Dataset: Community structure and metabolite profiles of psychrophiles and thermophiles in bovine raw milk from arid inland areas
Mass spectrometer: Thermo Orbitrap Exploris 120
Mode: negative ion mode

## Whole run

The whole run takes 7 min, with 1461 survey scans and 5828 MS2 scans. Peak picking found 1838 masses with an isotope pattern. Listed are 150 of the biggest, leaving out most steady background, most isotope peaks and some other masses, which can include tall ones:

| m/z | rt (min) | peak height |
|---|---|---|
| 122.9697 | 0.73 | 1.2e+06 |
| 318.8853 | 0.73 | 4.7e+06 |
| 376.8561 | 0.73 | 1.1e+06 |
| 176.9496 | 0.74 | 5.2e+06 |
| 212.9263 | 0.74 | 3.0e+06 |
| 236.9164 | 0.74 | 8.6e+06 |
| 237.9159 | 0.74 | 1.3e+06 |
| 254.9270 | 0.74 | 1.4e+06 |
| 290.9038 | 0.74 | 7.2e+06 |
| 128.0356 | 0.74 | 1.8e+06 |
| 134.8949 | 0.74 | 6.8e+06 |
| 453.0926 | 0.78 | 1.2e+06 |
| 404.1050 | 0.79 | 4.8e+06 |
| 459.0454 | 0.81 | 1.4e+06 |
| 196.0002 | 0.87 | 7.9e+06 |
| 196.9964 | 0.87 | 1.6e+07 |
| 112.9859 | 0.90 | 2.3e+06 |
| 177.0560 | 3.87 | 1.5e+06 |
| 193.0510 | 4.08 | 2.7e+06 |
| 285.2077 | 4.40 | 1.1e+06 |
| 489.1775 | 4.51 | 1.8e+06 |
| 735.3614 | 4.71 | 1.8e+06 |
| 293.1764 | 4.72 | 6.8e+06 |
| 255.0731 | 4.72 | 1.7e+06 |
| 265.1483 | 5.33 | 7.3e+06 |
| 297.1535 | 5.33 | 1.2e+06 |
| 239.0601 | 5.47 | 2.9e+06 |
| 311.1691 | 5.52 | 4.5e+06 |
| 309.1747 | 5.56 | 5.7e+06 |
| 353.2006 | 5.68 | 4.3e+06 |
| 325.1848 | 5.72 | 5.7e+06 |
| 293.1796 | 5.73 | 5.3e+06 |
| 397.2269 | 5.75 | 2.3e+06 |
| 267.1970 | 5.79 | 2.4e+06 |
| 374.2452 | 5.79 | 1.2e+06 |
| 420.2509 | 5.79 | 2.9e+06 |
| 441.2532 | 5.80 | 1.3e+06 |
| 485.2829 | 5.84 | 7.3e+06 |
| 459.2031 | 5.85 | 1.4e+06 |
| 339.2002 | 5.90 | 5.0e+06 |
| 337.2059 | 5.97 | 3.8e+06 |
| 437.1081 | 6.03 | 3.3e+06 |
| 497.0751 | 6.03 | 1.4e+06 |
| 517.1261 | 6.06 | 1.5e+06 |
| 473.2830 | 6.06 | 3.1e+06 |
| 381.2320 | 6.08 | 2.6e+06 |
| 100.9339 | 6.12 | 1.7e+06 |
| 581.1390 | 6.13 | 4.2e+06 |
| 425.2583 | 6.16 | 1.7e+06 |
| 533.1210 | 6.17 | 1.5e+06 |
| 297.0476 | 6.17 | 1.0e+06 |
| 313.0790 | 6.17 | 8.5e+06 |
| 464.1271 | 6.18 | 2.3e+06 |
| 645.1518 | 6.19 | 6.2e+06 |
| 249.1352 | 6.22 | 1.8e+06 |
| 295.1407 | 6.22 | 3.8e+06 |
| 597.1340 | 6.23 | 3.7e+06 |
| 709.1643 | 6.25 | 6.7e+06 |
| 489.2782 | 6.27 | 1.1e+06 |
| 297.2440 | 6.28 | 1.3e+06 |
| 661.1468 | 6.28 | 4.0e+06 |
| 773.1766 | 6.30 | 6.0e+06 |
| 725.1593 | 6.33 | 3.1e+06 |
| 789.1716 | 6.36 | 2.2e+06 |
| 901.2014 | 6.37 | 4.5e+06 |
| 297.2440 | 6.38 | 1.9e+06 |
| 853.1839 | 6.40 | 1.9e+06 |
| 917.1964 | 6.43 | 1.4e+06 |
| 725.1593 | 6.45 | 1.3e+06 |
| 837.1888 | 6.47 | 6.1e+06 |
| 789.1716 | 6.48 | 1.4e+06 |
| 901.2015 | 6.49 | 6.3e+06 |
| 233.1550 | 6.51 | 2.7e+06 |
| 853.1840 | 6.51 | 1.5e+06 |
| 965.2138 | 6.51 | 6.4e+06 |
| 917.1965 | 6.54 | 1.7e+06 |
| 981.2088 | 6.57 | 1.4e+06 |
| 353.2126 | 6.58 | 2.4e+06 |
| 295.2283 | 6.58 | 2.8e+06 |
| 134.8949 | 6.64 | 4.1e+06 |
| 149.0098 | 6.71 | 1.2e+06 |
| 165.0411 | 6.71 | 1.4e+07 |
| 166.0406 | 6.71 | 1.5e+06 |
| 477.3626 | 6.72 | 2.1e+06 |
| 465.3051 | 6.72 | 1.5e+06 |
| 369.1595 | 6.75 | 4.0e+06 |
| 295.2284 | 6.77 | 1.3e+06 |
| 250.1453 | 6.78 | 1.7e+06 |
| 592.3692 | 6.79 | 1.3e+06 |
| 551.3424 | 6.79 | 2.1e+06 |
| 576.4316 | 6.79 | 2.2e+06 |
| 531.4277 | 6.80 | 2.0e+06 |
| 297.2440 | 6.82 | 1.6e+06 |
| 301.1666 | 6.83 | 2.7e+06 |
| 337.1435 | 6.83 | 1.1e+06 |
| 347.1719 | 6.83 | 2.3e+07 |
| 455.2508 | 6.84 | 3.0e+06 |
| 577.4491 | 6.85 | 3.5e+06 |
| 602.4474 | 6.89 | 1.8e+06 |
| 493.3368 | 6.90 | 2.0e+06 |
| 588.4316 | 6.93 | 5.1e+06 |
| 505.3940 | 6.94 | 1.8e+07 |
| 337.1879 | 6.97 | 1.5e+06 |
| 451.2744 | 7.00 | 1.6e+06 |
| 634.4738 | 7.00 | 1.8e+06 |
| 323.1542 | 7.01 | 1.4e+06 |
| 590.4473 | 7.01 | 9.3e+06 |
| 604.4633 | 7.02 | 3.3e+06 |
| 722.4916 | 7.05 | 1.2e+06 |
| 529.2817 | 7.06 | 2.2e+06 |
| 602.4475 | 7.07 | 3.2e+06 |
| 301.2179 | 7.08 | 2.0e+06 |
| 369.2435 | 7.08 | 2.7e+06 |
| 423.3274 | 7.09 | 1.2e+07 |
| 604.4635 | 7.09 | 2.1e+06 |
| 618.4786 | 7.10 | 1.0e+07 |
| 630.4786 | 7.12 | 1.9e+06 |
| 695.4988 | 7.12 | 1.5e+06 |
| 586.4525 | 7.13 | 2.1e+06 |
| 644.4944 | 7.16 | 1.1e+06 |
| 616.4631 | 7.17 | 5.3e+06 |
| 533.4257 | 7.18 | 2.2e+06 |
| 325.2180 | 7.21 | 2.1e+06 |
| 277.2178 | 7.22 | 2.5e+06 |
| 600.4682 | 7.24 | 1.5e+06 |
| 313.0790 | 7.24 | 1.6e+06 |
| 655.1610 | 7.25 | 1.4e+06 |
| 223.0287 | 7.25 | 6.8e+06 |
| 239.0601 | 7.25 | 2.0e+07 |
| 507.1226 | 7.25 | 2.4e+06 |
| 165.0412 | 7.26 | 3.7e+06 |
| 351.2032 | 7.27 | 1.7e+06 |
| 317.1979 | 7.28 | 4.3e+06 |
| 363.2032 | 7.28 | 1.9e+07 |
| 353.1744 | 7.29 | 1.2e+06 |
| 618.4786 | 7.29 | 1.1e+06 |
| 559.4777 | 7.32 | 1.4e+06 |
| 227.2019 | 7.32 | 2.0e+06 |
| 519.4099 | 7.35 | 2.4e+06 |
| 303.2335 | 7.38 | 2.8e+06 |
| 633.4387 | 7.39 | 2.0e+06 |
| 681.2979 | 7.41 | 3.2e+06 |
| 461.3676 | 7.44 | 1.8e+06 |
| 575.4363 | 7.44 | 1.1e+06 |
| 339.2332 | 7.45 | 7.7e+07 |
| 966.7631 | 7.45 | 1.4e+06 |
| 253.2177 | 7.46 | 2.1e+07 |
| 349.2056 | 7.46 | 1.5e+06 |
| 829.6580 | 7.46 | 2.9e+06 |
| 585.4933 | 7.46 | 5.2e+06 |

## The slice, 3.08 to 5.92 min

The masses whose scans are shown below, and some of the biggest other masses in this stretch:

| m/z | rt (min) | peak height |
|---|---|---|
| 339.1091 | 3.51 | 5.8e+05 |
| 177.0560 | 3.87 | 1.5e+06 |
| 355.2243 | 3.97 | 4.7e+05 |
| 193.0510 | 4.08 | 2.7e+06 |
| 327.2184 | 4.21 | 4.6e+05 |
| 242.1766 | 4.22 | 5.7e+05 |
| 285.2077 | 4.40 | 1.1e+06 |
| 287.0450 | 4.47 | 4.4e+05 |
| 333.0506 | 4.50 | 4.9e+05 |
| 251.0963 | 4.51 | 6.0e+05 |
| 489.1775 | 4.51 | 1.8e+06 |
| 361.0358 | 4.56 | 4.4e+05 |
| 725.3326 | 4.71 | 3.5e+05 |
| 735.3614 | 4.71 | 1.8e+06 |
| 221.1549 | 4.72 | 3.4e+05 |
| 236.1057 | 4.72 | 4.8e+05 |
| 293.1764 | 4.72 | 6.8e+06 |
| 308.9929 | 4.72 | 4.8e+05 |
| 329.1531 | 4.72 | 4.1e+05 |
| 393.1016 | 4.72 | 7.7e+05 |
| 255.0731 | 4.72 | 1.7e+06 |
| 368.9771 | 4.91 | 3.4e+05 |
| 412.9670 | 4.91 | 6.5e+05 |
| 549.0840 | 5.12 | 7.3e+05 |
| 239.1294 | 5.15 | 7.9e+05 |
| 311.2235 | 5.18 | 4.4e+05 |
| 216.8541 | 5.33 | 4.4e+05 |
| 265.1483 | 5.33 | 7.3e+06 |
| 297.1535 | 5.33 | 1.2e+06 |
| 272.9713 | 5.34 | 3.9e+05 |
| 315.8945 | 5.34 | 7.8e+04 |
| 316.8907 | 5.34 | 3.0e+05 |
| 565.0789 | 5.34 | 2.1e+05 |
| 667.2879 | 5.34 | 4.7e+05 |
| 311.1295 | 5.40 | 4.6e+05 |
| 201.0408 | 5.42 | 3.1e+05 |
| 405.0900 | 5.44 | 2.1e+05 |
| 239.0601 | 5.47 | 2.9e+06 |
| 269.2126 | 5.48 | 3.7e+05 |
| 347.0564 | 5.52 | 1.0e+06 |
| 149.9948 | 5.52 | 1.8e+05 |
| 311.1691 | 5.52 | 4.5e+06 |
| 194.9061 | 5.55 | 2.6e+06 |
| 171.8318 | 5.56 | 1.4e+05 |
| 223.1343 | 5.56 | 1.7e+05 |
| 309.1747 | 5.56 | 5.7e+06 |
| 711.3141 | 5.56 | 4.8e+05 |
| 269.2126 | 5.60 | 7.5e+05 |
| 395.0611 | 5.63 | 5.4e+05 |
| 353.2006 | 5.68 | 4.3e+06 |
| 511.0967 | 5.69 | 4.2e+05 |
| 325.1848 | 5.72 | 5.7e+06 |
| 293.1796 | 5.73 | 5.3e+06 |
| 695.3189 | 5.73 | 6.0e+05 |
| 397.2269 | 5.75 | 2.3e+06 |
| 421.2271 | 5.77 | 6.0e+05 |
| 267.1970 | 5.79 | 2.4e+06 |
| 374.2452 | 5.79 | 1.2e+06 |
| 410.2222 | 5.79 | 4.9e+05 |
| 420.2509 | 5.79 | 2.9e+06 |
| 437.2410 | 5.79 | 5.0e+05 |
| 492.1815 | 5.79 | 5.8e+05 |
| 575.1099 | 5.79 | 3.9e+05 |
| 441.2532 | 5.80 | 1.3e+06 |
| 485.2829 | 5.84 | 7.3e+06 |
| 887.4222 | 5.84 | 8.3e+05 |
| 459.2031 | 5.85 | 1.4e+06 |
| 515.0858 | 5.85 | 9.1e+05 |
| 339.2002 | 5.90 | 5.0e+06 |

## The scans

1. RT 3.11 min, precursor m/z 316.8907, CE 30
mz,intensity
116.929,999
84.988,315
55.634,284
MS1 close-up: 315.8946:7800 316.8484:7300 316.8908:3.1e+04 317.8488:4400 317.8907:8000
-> Reads as inorganic or metal-containing ion. A better scan would help confirm this. Confidence 0.78.

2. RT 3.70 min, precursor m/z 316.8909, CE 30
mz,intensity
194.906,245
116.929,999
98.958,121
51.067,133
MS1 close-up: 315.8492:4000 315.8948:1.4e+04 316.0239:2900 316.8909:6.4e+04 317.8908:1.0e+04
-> Reads as inorganic or metal-containing ion. A better scan would help confirm this. Confidence 0.78.

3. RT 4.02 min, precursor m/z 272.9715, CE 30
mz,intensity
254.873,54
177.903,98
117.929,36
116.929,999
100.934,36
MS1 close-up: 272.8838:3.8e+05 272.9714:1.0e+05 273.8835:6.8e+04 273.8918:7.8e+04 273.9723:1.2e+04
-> Reads as inorganic or metal-containing ion. Confidence 0.80. The spectrum may be mixed.

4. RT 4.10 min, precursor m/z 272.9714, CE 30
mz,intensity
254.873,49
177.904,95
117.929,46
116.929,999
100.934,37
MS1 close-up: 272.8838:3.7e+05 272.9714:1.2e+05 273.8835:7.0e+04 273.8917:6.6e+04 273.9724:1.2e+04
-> Reads as inorganic or metal-containing ion. Confidence 0.80. The spectrum may be mixed.

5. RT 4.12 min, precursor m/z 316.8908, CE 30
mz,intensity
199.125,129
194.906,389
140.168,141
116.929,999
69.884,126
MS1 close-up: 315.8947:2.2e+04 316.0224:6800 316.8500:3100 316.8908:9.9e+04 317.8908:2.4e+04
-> Reads as inorganic or metal-containing ion. Confidence 0.65.

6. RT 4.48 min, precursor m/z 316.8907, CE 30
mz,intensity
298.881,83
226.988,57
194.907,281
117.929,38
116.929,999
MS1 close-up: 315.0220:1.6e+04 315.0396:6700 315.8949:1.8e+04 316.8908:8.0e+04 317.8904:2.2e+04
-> Reads as inorganic or metal-containing ion. Confidence 0.80.

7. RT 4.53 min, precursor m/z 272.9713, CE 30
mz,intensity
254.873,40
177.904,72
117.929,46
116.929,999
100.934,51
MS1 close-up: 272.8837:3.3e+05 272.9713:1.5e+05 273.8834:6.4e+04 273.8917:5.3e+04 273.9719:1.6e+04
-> Reads as inorganic or metal-containing ion. Confidence 0.80. The spectrum may be mixed.

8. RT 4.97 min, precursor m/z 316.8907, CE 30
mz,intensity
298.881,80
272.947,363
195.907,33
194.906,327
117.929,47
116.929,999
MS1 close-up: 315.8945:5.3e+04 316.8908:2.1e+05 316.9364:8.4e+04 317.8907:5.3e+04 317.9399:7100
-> Reads as inorganic or metal-containing ion. Confidence 0.80.

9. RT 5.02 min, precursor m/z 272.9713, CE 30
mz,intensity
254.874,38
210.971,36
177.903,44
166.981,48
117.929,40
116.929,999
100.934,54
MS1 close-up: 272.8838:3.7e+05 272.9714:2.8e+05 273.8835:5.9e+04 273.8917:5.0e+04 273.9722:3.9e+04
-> Reads as inorganic or metal-containing ion. Confidence 0.80. The spectrum may be mixed.

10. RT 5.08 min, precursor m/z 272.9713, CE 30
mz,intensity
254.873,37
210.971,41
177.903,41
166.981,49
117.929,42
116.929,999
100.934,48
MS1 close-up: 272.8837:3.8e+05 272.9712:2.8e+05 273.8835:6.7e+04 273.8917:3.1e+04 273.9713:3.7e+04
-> Reads as inorganic or metal-containing ion. Confidence 0.80. The spectrum may be mixed.

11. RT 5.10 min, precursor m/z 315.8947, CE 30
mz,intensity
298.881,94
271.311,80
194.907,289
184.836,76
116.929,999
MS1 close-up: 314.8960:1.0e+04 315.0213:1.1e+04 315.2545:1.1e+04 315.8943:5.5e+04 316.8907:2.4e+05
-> Reads as inorganic or metal-containing ion. A better scan would help confirm this. Confidence 0.78.

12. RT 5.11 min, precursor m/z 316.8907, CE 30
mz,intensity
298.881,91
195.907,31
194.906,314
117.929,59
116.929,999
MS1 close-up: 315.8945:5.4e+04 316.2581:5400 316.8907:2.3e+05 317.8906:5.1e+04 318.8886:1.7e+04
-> Reads as inorganic or metal-containing ion. Confidence 0.80.

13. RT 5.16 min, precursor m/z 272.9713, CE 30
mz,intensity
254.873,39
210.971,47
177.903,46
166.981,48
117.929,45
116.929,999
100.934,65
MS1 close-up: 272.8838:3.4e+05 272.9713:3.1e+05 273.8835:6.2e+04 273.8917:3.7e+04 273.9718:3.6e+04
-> Reads as inorganic or metal-containing ion. Confidence 0.80. The spectrum may be mixed.

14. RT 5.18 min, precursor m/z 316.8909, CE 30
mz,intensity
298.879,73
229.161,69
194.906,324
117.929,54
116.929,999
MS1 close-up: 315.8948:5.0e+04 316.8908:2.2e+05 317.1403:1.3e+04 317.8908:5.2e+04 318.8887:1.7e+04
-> Reads as inorganic or metal-containing ion. Confidence 0.80.

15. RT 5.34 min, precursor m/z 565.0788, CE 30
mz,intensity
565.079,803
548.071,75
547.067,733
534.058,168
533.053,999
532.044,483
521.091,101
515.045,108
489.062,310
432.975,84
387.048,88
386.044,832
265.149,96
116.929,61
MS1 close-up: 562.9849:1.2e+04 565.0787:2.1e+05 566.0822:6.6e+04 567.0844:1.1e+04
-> Ion formula C31H17O11-; adduct and structure open. Confidence 0.94.
Fragment ions: 521.091: C30H17O9- (CO2 lost); 565.079: C31H17O11- precursor

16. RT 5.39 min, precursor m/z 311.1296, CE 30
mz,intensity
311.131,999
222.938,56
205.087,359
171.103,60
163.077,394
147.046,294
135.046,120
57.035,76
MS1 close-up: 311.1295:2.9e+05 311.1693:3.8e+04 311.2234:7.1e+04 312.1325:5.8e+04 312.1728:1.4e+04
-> Ion formula C19H19O4-; adduct and structure open. Confidence 1.00.
Fragment ions: 57.035: C3H5O-; 135.046: C8H7O2-; 147.046: C9H7O2-; 163.077: C10H11O2-; 205.087: C12H13O3-; 311.131: C19H19O4- precursor

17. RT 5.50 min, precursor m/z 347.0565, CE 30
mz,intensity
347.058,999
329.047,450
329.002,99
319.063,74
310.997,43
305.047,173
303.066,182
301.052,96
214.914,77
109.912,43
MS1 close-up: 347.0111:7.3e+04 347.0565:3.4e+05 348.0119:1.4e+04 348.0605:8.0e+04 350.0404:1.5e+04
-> Ion formula C20H11O6-; adduct and structure open. Confidence 0.98.
Fragment ions: 303.066: C19H11O4- (CO2 lost); 319.063: C19H11O5- (CO lost); 347.058: C20H11O6- precursor

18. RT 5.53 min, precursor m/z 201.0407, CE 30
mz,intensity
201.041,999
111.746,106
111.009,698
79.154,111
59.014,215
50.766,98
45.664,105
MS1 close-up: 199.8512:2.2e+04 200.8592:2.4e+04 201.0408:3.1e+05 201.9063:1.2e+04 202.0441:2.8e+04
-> Ion formula C8H9O6-; adduct and structure open. Confidence 0.99.
Possible structures for C8H10O6 [M-H]- (probability): 3-ethoxycarbonylpent-2-enedioic acid, CCOC(=O)C(=CC(=O)O)CC(=O)O 17%; none of these 83%
Fragment ions: 59.014: C2H3O2-; 111.009: C5H3O3- (C3H6O3 lost); 201.041: C8H9O6- precursor

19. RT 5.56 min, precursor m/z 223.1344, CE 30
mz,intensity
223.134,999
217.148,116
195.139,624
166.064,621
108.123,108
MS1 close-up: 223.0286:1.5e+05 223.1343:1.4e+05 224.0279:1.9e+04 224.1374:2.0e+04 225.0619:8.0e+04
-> Ion formula C13H19O3-; adduct and structure open. Confidence 0.97.
Fragment ions: 166.064: C9H10O3-•; 195.139: C12H19O2- (CO lost); 223.134: C13H19O3- precursor

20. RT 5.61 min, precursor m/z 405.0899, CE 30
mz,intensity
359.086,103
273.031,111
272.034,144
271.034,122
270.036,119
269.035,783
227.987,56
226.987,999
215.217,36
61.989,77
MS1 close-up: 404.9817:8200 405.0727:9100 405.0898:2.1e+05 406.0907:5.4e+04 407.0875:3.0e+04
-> Tentative formulas, best first: C19H15F2N2O6- 0.09.

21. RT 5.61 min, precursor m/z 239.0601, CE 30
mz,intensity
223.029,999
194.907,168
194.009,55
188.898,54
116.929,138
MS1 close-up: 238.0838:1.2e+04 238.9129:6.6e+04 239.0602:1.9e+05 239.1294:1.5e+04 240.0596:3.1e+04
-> Tentative formulas, best first: C8H15O6S- 0.19.

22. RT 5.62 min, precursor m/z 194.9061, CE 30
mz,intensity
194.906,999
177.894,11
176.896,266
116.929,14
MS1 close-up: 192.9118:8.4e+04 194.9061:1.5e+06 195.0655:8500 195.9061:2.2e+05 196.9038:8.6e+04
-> Reads as inorganic or metal-containing ion. Confidence 0.80.

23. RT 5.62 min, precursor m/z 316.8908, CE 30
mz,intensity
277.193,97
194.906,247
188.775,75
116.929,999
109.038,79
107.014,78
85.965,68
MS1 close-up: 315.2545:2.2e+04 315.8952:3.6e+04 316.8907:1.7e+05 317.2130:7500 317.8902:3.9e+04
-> Reads as inorganic or metal-containing ion. A better scan would help confirm this. Confidence 0.78.

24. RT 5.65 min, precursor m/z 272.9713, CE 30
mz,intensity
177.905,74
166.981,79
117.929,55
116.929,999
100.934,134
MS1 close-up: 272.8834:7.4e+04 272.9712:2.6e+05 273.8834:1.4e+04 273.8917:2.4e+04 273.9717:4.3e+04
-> Reads as inorganic or metal-containing ion. Confidence 0.80.

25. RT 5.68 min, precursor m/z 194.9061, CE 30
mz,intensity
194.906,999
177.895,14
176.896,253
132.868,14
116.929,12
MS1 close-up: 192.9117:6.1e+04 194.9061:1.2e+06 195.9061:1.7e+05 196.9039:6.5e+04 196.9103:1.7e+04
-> Reads as inorganic or metal-containing ion. Confidence 0.80.

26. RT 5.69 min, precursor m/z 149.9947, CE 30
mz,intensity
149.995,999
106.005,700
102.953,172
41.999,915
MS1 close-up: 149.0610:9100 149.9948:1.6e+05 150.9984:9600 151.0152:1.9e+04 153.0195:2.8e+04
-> Best ion formula, uncertain: C5N3O3-.

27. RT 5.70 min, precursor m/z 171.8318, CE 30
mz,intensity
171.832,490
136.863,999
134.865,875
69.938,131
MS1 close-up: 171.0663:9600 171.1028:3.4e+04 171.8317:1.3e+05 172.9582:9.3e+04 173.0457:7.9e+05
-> Reads as inorganic or metal-containing ion. A better scan would help confirm this. Confidence 0.78.

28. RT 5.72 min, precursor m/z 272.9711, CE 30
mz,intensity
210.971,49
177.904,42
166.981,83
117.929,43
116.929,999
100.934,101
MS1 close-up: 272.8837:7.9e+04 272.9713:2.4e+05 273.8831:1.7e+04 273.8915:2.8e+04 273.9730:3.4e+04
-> Reads as inorganic or metal-containing ion. Confidence 0.80.

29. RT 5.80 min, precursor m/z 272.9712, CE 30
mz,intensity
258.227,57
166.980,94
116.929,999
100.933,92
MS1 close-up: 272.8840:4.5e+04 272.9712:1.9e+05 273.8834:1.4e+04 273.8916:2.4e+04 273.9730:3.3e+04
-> Reads as inorganic or metal-containing ion. Confidence 0.80.

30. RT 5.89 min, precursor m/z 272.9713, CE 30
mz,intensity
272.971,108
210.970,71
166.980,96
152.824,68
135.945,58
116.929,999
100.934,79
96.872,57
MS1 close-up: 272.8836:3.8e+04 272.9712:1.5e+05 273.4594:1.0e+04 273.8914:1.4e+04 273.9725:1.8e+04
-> Reads as inorganic or metal-containing ion. Confidence 0.80.

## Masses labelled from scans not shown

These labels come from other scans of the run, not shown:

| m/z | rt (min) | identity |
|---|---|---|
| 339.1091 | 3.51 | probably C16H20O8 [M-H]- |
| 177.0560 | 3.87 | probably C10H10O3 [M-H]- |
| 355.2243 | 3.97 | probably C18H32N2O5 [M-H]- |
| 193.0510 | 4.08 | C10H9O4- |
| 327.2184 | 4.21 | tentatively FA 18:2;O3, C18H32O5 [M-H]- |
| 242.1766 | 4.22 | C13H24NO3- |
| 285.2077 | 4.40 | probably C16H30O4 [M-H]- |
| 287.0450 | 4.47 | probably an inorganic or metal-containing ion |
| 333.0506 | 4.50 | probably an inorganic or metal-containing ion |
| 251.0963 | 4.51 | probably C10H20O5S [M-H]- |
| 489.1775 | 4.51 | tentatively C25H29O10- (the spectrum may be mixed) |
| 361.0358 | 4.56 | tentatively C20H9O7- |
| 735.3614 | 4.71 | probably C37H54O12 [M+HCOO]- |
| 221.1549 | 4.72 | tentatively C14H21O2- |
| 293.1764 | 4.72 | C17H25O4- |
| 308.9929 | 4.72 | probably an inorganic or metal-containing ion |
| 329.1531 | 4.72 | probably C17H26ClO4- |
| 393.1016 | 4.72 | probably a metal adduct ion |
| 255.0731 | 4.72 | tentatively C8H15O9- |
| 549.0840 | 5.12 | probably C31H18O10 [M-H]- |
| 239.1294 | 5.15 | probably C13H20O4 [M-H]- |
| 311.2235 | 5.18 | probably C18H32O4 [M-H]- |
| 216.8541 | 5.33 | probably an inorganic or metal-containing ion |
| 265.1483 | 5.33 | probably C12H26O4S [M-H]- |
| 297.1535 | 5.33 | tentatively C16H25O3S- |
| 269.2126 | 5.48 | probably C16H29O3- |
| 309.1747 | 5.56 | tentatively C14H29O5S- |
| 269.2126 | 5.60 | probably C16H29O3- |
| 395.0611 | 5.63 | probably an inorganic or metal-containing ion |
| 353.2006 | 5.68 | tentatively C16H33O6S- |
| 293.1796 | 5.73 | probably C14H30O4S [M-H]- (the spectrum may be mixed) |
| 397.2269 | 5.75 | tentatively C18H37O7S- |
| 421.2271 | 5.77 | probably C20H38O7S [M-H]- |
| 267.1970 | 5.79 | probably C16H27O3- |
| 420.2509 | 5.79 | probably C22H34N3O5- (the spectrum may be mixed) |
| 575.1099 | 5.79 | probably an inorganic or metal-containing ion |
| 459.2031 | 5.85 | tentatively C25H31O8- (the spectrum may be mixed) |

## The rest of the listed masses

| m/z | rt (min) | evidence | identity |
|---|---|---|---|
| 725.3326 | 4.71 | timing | probably [M+Cl]- of the molecule that gives 735.3614 (C37H54O12) |
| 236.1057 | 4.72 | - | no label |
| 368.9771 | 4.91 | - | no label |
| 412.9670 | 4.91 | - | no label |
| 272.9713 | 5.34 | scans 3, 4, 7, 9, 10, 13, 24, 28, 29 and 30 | probably an inorganic or metal-containing ion |
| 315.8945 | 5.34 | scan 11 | probably an inorganic or metal-containing ion |
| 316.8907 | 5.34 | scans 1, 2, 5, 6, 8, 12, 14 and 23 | probably an inorganic or metal-containing ion |
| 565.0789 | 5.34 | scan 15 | C31H17O11- |
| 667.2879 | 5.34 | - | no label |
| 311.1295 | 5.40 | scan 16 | C19H19O4- |
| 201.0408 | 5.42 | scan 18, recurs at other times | C8H9O6- (perhaps background, or a peak's tail) |
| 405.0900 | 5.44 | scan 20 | no label |
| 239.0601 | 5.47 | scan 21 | no label |
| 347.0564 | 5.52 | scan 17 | C20H11O6- |
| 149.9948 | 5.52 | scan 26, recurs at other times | tentatively C5N3O3- (perhaps background, or a peak's tail) |
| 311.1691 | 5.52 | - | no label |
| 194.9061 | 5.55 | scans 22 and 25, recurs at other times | probably an inorganic or metal-containing ion (perhaps background, or a peak's tail) |
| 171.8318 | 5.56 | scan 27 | probably an inorganic or metal-containing ion |
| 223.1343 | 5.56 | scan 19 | C13H19O3- |
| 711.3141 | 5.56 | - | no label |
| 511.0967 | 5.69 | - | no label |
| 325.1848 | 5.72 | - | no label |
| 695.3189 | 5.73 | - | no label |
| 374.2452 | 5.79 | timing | probably [M-H]- of the molecule that gives 420.2509 (C21H33N3O3) |
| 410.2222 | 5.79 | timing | probably [M+Cl]- of the molecule that gives 420.2509 (C21H33N3O3) |
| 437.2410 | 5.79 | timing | probably [M+NO3]- of the molecule that gives 420.2509 (C21H33N3O3) |
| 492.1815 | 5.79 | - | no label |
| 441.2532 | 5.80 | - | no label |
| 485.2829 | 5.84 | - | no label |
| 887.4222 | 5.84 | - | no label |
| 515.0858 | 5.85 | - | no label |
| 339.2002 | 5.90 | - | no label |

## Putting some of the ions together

- At 4.71 min, 2 masses probably come from one molecule, C37H54O12: 735.3614 [M+HCOO]- and 725.3326 [M+Cl]-.
- At 5.79 min, 4 masses probably come from one molecule, C21H33N3O3: 420.2509 [M+HCOO]-, 374.2452 [M-H]-, 410.2222 [M+Cl]- and 437.2410 [M+NO3]-.